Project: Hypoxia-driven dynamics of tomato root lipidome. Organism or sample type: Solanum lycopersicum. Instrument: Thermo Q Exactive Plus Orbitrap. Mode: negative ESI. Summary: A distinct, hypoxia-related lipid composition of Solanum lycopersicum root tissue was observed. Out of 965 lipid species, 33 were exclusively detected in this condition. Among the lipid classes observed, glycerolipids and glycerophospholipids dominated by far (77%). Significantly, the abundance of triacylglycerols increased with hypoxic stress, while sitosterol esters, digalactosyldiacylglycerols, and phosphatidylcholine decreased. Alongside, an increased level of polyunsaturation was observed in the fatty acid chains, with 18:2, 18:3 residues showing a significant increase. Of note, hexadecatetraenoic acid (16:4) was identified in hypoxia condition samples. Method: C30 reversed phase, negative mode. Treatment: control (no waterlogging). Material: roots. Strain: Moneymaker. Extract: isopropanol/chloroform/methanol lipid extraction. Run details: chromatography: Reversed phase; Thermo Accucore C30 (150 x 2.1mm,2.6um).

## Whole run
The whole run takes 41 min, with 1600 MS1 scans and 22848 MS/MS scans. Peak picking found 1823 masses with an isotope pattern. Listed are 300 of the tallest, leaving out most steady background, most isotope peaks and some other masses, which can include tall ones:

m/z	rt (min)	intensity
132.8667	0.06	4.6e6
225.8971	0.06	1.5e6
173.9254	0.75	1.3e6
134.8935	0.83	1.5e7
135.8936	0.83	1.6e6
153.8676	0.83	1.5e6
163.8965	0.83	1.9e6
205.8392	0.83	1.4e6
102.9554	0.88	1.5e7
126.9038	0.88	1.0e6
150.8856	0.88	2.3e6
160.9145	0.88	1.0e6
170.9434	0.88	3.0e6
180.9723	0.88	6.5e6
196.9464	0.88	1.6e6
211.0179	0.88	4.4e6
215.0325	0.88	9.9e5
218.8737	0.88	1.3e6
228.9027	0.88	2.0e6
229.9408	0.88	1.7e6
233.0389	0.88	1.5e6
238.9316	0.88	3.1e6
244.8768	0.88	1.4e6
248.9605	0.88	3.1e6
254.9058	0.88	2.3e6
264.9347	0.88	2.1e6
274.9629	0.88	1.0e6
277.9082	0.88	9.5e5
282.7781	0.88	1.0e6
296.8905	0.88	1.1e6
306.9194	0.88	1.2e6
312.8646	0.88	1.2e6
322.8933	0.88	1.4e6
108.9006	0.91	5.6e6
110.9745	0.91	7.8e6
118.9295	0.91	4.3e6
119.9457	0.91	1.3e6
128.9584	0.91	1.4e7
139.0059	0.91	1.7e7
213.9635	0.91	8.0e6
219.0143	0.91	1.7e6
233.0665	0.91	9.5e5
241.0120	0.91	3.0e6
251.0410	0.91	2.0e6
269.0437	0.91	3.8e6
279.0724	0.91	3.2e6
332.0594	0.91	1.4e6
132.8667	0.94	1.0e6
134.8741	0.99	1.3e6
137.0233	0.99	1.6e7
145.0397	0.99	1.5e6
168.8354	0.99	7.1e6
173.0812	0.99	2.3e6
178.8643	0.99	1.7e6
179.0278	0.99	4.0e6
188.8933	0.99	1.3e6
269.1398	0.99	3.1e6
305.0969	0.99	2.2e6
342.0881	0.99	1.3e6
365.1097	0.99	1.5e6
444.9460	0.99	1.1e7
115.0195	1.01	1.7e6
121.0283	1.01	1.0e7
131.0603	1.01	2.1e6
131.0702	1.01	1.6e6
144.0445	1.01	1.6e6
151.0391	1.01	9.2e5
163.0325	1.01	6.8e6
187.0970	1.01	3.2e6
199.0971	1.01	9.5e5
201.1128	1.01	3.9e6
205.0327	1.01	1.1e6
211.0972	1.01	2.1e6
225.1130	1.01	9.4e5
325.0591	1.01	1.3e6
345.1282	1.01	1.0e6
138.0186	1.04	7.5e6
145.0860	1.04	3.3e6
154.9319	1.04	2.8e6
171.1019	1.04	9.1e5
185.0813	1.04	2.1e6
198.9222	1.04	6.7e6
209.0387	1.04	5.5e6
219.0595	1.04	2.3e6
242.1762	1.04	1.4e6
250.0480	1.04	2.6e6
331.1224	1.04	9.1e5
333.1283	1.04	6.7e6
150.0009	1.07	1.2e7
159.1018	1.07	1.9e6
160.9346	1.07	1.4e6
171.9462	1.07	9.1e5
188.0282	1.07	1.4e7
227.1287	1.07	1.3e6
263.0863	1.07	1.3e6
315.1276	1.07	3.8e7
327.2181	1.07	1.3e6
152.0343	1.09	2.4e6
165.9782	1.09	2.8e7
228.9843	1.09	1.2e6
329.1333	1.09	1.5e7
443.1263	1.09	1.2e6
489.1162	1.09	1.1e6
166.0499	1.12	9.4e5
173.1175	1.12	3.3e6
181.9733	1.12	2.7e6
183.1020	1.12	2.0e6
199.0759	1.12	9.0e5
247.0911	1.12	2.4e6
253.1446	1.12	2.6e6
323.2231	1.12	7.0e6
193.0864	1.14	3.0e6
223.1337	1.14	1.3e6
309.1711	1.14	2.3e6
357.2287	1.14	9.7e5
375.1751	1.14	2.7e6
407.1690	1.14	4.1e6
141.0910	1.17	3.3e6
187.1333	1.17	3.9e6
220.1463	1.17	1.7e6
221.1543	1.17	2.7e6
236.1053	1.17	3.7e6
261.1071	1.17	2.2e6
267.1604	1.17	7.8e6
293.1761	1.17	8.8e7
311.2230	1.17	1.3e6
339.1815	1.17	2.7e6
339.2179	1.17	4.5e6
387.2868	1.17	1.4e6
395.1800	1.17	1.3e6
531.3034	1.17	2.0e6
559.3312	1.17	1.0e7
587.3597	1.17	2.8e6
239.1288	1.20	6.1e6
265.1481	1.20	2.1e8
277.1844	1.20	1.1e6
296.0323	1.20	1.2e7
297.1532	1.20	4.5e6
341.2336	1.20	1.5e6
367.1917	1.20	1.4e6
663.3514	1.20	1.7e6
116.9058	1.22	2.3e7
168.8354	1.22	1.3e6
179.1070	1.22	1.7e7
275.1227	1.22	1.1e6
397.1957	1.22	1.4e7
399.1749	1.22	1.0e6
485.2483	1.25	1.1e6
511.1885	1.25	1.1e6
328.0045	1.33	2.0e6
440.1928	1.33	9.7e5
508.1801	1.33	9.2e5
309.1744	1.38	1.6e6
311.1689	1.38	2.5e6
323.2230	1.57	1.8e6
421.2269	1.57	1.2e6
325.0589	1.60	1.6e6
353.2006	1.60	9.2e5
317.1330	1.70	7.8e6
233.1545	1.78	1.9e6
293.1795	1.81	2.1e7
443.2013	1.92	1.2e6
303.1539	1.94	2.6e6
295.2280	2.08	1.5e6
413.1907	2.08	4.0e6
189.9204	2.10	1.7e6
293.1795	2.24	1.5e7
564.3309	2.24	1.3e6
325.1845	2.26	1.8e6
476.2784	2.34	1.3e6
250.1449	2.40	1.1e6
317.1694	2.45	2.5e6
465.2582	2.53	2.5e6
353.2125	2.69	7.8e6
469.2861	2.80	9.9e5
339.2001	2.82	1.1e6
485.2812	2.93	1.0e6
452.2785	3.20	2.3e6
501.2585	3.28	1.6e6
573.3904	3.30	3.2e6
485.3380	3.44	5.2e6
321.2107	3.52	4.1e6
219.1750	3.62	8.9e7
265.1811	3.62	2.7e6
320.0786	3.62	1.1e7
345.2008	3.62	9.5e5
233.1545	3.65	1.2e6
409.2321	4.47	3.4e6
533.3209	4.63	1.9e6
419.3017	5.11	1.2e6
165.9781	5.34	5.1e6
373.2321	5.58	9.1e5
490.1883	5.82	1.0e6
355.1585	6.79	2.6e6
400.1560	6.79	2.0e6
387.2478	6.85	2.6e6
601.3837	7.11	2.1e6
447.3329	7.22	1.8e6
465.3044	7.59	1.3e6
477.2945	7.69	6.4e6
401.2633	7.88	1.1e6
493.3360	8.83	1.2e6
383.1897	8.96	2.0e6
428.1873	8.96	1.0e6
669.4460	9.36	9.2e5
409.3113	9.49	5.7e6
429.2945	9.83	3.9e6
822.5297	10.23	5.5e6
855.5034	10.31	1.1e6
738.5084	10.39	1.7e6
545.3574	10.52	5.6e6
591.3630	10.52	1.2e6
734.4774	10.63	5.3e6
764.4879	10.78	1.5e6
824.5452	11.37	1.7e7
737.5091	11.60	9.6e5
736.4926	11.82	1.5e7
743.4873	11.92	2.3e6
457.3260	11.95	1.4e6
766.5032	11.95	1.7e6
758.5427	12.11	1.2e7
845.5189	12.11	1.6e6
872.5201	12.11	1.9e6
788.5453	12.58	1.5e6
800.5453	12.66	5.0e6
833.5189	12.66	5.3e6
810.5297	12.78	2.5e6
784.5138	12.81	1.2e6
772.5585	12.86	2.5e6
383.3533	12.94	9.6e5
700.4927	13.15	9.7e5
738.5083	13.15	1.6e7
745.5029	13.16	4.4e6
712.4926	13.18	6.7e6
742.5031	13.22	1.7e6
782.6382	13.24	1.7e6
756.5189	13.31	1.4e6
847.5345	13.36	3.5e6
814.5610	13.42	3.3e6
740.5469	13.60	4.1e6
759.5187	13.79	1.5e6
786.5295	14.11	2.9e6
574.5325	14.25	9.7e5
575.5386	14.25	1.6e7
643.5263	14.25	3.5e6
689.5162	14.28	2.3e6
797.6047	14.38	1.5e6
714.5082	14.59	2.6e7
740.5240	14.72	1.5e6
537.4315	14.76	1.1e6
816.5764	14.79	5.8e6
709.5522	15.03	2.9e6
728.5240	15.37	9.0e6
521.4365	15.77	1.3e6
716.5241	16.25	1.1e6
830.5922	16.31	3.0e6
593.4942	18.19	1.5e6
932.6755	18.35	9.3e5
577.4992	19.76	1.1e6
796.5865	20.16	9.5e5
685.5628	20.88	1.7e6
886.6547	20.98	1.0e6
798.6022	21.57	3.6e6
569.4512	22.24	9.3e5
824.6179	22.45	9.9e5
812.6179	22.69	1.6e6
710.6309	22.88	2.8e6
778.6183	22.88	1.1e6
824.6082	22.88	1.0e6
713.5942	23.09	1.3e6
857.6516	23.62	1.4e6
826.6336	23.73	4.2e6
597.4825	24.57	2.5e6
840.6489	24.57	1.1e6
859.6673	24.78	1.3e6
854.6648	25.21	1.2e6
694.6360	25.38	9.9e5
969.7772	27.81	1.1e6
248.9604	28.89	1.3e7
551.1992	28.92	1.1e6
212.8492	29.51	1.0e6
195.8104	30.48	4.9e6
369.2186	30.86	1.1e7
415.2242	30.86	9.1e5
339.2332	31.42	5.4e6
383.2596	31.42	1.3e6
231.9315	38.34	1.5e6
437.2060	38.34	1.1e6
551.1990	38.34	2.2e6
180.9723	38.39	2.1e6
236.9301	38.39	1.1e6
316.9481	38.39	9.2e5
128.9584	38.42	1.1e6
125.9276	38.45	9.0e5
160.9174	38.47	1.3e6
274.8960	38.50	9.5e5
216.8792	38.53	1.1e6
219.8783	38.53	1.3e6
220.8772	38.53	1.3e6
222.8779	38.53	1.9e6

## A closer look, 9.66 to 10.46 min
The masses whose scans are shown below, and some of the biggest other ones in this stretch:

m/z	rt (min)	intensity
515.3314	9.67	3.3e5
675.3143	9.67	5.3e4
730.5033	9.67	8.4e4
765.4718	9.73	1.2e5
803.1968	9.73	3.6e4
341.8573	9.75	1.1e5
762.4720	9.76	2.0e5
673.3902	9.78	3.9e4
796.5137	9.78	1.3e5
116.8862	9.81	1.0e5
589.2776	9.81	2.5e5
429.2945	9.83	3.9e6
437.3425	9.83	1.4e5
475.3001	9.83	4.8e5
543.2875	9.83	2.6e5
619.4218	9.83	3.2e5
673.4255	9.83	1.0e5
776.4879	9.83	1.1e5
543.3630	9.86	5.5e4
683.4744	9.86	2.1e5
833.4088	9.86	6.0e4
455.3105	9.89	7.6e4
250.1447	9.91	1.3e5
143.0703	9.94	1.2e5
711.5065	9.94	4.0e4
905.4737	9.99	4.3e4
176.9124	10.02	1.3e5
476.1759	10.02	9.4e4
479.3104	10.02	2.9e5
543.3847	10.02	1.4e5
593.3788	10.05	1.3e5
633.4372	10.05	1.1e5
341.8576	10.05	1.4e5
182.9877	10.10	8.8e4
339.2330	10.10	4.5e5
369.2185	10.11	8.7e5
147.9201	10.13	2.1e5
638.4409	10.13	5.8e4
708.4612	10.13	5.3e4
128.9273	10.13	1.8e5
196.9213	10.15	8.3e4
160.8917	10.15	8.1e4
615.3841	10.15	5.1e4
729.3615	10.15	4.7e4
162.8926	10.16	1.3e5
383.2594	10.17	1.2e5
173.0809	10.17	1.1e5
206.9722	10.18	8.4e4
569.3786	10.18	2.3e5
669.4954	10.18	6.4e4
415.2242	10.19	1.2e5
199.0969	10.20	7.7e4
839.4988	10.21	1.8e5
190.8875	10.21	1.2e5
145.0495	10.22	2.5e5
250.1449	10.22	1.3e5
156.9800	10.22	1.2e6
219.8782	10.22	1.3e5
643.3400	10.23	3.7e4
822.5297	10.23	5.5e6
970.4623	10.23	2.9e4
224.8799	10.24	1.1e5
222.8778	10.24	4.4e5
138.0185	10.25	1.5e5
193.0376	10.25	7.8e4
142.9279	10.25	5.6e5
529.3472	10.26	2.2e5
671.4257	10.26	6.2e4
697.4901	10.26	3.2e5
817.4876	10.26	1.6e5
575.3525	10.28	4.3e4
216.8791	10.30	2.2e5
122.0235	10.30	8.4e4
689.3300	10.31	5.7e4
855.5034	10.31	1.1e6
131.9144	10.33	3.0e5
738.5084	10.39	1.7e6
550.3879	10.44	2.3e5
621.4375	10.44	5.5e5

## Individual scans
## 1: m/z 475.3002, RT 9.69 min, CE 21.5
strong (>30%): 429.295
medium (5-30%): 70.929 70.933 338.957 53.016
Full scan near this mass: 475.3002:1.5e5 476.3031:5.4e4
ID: Precursor loses CH2O2 to 429.295. Formula candidates: C27H43N2O3S-, score 0.16. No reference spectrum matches.

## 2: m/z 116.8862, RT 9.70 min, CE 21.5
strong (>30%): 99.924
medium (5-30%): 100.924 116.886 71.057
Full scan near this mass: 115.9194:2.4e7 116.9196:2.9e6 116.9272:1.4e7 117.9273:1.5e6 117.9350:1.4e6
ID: Reads as inorganic or metal-containing ion. A better scan would help confirm this. The spectrum may be mixed.

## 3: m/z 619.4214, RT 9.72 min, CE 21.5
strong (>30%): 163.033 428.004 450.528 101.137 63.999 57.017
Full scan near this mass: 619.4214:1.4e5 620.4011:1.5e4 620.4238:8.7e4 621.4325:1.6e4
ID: Tentative composition C36H59O8-. A better scan would help confirm this. Some main peaks are unassigned, so the spectrum may be mixed.

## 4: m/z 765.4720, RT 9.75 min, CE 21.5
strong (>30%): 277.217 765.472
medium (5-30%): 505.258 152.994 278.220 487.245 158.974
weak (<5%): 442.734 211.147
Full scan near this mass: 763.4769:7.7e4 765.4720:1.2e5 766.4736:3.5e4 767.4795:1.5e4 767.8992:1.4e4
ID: Fragments: 505.258 C24H42O9P-, 487.245 C24H40O8P-, 277.217 C18H29O2-. Fragments are those of a phosphatidylglycerol (or its isomer BMP). Mass fits PG 18:3_18:3, C42H71O10P, as [M-H]-.

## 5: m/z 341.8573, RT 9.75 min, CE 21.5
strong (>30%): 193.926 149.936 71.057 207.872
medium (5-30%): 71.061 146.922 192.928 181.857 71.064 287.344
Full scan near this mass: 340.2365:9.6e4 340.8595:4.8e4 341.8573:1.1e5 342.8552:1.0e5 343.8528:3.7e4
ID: Reads as inorganic or metal-containing ion.

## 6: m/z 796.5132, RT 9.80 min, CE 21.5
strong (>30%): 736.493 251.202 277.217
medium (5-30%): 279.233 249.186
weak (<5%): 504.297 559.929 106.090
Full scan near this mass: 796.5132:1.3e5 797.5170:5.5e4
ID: Assigned ions: 736.493 C41H71NO8P-, 251.202 C16H27O2-. Level 3: PC 34:5 | C42H74NO8P | [M+HCOO]-.

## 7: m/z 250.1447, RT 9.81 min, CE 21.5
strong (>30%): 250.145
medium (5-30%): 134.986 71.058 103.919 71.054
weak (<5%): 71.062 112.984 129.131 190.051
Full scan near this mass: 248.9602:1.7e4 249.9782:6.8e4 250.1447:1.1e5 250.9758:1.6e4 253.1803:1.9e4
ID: Reads as inorganic or metal-containing ion. A better scan would help confirm this.

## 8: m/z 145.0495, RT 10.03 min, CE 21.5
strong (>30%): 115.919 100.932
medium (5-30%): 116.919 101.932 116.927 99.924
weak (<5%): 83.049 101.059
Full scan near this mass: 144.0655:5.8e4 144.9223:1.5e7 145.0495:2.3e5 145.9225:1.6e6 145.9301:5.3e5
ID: Reads as inorganic or metal-containing ion. The spectrum may be mixed.

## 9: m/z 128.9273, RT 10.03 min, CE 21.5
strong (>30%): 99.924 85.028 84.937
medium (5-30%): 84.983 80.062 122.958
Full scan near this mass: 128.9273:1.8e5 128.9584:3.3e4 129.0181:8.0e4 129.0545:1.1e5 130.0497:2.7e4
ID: Reads as inorganic or metal-containing ion. The spectrum may be mixed.

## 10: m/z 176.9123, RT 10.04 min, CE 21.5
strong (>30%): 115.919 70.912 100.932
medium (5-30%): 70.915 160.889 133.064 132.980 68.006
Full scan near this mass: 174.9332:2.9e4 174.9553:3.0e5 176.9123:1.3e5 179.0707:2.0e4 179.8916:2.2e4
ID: Reads as inorganic or metal-containing ion.

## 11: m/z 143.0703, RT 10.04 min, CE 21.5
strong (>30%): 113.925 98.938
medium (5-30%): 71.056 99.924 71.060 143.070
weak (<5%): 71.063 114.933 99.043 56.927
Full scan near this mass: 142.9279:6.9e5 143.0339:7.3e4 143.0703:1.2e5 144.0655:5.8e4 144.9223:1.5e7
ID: Reads as inorganic or metal-containing ion. The spectrum may be mixed.

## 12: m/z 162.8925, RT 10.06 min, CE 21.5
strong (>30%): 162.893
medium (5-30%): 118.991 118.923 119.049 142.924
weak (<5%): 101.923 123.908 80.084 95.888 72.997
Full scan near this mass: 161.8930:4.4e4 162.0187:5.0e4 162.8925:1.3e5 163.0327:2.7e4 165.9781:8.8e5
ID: Reads as inorganic or metal-containing ion. A better scan would help confirm this.

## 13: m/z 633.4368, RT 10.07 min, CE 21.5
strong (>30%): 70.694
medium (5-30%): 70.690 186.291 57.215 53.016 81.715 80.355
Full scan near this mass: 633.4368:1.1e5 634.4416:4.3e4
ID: Tentative composition C37H61O8-. A better scan would help confirm this. Some main peaks are unassigned, so the spectrum may be mixed.

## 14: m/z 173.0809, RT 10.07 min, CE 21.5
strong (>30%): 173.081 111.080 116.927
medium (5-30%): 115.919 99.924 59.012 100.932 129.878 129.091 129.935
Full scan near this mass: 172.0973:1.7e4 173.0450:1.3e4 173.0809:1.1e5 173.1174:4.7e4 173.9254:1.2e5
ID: Reads as inorganic or metal-containing ion. A better scan would help confirm this.

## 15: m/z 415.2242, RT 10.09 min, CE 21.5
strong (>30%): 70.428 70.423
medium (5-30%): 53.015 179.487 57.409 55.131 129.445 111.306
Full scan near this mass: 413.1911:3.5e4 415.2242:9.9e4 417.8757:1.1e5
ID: Tentative composition C23H31N2O5-. Another ion of the same compound would help confirm this. Some main peaks are unassigned, so the spectrum may be mixed.

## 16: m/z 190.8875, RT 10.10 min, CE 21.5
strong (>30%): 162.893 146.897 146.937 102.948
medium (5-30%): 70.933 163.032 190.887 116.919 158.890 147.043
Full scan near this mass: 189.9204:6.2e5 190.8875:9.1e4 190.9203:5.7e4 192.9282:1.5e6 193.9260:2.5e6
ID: Reads as inorganic or metal-containing ion. The spectrum may be mixed.

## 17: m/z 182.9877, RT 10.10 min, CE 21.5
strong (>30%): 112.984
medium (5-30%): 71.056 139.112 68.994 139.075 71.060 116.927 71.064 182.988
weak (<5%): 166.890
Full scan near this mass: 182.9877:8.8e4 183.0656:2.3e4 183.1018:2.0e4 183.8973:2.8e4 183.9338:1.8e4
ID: Reads as inorganic or metal-containing ion.

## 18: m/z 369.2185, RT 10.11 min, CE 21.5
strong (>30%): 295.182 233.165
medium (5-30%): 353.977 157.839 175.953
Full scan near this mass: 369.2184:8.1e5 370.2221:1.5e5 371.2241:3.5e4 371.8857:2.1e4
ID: Tentative composition C22H29N2O3-. A better scan would help confirm this.

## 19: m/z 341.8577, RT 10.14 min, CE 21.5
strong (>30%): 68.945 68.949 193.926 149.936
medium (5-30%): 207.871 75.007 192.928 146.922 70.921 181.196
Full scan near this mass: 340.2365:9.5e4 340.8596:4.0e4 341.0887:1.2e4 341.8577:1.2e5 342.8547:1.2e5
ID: Reads as inorganic or metal-containing ion.

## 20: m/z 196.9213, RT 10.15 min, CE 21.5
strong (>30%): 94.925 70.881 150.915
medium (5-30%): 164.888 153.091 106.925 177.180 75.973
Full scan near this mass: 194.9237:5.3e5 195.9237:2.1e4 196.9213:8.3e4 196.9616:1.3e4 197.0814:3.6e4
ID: Reads as inorganic or metal-containing ion.

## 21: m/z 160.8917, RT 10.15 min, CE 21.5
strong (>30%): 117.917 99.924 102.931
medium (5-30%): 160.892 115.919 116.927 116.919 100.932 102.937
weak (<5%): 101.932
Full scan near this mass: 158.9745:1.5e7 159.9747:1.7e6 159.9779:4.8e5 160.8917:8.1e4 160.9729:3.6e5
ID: Reads as inorganic or metal-containing ion. The spectrum may be mixed.

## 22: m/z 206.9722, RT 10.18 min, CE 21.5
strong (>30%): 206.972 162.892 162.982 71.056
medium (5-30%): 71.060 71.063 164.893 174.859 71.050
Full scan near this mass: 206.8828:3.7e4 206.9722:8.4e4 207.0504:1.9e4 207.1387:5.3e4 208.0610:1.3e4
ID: Reads as inorganic or metal-containing ion. The spectrum may be mixed.

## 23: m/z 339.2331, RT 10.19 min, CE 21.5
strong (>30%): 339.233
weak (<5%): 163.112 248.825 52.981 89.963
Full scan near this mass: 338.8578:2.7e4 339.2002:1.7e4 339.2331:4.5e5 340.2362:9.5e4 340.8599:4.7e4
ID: Tentative composition C23H31O2-.

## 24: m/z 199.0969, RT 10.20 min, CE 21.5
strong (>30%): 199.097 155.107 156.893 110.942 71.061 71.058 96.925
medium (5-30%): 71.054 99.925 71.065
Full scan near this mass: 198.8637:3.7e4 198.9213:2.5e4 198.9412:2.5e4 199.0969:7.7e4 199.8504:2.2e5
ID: Precursor loses CO2 to 155.107. Tentative composition C10H15O4-. The spectrum may be mixed.

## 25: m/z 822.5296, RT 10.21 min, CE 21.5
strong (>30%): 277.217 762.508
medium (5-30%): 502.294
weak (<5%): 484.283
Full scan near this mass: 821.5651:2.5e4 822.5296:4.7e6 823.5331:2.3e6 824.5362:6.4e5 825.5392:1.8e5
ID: Fragment formulas: 762.508 C43H73NO8P-, 502.294 C25H45NO7P-, 277.217 C18H29O2-. Fragments are those of a phosphatidylcholine. Mass fits PC 18:3_18:3, C44H76NO8P, as [M+HCOO]-.

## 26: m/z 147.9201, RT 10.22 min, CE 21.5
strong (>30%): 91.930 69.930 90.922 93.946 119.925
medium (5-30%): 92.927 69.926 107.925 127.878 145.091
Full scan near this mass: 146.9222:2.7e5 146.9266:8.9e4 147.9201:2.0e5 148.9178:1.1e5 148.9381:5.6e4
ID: Reads as inorganic or metal-containing ion.

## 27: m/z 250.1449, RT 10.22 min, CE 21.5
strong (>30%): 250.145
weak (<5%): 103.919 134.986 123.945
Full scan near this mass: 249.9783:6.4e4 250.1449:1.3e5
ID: Reads as inorganic or metal-containing ion. A better scan would help confirm this.

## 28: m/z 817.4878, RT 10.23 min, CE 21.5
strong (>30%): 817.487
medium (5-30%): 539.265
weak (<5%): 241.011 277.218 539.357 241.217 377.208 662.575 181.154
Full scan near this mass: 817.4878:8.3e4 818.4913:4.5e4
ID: Assigned product ions: 241.217 C15H29O2-, 241.011 C6H10O8P-. Fragments are those of a phosphatidylinositol. Mass fits PI 15:0_18:3, C42H75O13P, as [M-H]-.

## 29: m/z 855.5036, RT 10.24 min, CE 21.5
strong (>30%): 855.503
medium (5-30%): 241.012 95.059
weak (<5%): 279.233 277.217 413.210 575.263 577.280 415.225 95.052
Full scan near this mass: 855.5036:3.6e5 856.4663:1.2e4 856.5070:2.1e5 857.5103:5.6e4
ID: Peaks explained: 279.233 C18H31O2-, 241.012 C6H10O8P-. Lipid: PI 18:2_18:3 (C45H77O13P, [M-H]-).

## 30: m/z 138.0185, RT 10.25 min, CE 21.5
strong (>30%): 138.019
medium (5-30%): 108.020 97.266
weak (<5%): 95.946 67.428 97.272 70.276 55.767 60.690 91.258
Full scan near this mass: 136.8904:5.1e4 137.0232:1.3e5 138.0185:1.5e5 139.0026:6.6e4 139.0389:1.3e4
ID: Reads as inorganic or metal-containing ion. A better scan would help confirm this.

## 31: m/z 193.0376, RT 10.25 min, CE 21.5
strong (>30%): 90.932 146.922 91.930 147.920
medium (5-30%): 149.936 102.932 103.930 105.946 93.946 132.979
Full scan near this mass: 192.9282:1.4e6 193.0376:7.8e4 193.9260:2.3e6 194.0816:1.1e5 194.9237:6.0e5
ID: Reads as inorganic or metal-containing ion. The spectrum may be mixed.

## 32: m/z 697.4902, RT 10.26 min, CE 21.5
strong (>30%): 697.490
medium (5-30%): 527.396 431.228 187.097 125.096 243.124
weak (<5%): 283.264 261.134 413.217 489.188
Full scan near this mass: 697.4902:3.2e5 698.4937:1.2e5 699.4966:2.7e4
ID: Tentative composition C39H69O10-.

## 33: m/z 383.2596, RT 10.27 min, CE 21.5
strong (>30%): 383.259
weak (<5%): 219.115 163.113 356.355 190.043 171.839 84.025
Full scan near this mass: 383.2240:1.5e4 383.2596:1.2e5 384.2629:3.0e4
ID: The ion is C25H35O3-. A better scan would help confirm this.

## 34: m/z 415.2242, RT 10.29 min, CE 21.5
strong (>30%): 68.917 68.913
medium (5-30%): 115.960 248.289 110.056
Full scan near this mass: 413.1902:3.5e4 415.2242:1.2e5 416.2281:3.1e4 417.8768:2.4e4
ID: Tentative composition C23H31N2O5-. Some main peaks are unassigned, so the spectrum may be mixed.

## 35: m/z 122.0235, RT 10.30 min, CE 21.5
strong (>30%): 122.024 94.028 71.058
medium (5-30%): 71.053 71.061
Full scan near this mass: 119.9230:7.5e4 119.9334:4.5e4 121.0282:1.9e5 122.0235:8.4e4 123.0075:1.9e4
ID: Reads as inorganic or metal-containing ion. A better scan would help confirm this.

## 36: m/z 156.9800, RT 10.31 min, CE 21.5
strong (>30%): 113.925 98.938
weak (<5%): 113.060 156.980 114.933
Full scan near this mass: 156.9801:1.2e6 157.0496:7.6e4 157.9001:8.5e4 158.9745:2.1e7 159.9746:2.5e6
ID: Reads as inorganic or metal-containing ion.

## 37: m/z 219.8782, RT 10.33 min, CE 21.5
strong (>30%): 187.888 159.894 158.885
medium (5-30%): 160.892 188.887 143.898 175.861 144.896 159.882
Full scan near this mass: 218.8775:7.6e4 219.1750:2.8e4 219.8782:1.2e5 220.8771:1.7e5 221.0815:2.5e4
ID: Reads as inorganic or metal-containing ion.

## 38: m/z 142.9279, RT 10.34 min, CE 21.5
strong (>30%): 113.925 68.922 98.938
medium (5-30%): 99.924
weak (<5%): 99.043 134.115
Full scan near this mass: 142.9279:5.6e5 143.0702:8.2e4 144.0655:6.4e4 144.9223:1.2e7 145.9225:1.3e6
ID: Reads as inorganic or metal-containing ion.

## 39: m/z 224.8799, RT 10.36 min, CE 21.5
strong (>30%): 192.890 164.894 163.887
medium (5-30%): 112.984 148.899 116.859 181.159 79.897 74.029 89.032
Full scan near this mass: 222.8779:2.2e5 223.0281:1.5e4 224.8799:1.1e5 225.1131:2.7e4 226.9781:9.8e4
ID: Reads as inorganic or metal-containing ion.

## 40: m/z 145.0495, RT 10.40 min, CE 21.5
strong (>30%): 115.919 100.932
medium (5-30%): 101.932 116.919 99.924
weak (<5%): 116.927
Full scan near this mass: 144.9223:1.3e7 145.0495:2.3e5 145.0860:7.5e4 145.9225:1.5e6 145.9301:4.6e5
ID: Reads as inorganic or metal-containing ion. The spectrum may be mixed.

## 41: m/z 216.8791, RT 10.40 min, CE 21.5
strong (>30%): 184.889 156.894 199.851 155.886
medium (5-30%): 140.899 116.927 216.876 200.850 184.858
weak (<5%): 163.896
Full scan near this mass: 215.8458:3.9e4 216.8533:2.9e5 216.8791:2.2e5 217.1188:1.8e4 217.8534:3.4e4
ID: Reads as inorganic or metal-containing ion. The spectrum may be mixed.

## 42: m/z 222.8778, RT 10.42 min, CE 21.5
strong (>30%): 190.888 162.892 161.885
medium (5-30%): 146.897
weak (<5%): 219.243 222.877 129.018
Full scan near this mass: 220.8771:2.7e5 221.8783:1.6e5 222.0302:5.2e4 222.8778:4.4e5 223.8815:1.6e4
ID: Reads as inorganic or metal-containing ion.

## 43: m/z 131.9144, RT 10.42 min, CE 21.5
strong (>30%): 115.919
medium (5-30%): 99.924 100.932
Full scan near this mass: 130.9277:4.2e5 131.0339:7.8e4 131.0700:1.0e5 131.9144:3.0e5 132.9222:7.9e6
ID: Reads as inorganic or metal-containing ion. A better scan would help confirm this.

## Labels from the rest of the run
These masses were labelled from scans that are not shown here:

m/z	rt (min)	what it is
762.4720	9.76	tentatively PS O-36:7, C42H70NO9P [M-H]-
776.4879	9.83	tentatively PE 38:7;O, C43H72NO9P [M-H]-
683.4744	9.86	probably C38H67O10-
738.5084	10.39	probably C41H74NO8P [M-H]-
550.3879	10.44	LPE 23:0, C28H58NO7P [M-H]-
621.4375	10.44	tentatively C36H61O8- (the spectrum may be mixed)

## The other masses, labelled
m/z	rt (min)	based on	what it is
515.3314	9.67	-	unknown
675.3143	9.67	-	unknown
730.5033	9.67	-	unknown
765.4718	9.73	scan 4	PG 18:3_18:3 or its isomer BMP, C42H71O10P [M-H]-
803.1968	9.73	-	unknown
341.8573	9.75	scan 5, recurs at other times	probably an inorganic or metal-containing ion (perhaps background, or a peak's tail)
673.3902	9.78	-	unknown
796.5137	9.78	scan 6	PC 34:5, C42H74NO8P [M+HCOO]-
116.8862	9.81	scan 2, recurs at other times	probably an inorganic or metal-containing ion (perhaps background, or a peak's tail)
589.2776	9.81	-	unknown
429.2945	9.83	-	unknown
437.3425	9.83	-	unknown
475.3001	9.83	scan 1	unknown
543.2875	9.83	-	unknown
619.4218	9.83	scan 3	tentatively C36H59O8- (the spectrum may be mixed)
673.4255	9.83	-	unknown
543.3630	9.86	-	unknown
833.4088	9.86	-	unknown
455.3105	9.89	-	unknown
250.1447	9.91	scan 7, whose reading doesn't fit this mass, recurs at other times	unknown (perhaps background, or a peak's tail)
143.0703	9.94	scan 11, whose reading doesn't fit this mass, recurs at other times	unknown (perhaps background, or a peak's tail)
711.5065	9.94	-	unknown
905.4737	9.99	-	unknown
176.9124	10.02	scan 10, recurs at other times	probably an inorganic or metal-containing ion (perhaps background, or a peak's tail)
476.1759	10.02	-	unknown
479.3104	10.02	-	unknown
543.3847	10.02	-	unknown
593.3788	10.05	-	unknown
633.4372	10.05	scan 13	tentatively C37H61O8- (the spectrum may be mixed)
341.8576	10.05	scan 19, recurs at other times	probably an inorganic or metal-containing ion (perhaps background, or a peak's tail)
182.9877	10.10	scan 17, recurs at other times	probably an inorganic or metal-containing ion (perhaps background, or a peak's tail)
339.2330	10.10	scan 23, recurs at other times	tentatively C23H31O2- (perhaps background, or a peak's tail)
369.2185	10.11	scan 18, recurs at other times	tentatively C22H29N2O3- (perhaps background, or a peak's tail)
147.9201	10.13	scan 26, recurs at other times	probably an inorganic or metal-containing ion (perhaps background, or a peak's tail)
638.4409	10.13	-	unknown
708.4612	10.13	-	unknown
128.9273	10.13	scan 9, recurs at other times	probably an inorganic or metal-containing ion (perhaps background, or a peak's tail)
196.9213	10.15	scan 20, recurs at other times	probably an inorganic or metal-containing ion (perhaps background, or a peak's tail)
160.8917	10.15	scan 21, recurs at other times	probably an inorganic or metal-containing ion (perhaps background, or a peak's tail)
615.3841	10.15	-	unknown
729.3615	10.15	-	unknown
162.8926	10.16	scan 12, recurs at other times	probably an inorganic or metal-containing ion (perhaps background, or a peak's tail)
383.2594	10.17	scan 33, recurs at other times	probably C25H35O3- (perhaps background, or a peak's tail)
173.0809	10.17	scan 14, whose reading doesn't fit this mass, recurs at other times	unknown (perhaps background, or a peak's tail)
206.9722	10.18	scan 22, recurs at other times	probably an inorganic or metal-containing ion (perhaps background, or a peak's tail)
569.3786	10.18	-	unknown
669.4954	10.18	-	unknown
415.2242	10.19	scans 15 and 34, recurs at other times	tentatively C23H31N2O5- (the spectrum may be mixed) (perhaps background, or a peak's tail)
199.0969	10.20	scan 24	tentatively C10H15O4- (the spectrum may be mixed)
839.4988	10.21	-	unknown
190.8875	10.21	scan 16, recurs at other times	probably an inorganic or metal-containing ion (perhaps background, or a peak's tail)
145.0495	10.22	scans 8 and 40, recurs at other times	probably an inorganic or metal-containing ion (perhaps background, or a peak's tail)
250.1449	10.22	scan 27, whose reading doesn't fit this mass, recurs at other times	unknown (perhaps background, or a peak's tail)
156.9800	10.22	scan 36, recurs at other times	probably an inorganic or metal-containing ion (perhaps background, or a peak's tail)
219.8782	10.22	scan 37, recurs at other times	probably an inorganic or metal-containing ion (perhaps background, or a peak's tail)
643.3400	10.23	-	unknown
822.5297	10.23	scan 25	PC 18:3_18:3, C44H76NO8P [M+HCOO]-
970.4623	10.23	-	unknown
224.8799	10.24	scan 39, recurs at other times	probably an inorganic or metal-containing ion (perhaps background, or a peak's tail)
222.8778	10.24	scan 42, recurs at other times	probably an inorganic or metal-containing ion (perhaps background, or a peak's tail)
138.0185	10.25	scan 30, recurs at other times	probably an inorganic or metal-containing ion (perhaps background, or a peak's tail)
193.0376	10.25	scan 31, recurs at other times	probably an inorganic or metal-containing ion (perhaps background, or a peak's tail)
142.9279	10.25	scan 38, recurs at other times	probably an inorganic or metal-containing ion (perhaps background, or a peak's tail)
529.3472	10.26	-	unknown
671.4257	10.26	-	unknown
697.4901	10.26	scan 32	tentatively C39H69O10-
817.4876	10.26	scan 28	PI 15:0_18:3, C42H75O13P [M-H]-
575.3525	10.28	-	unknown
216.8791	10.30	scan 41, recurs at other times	probably an inorganic or metal-containing ion (perhaps background, or a peak's tail)
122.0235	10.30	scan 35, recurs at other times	probably an inorganic or metal-containing ion (perhaps background, or a peak's tail)
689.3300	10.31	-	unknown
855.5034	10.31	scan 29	PI 18:2_18:3, C45H77O13P [M-H]-
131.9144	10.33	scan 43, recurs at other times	probably an inorganic or metal-containing ion (perhaps background, or a peak's tail)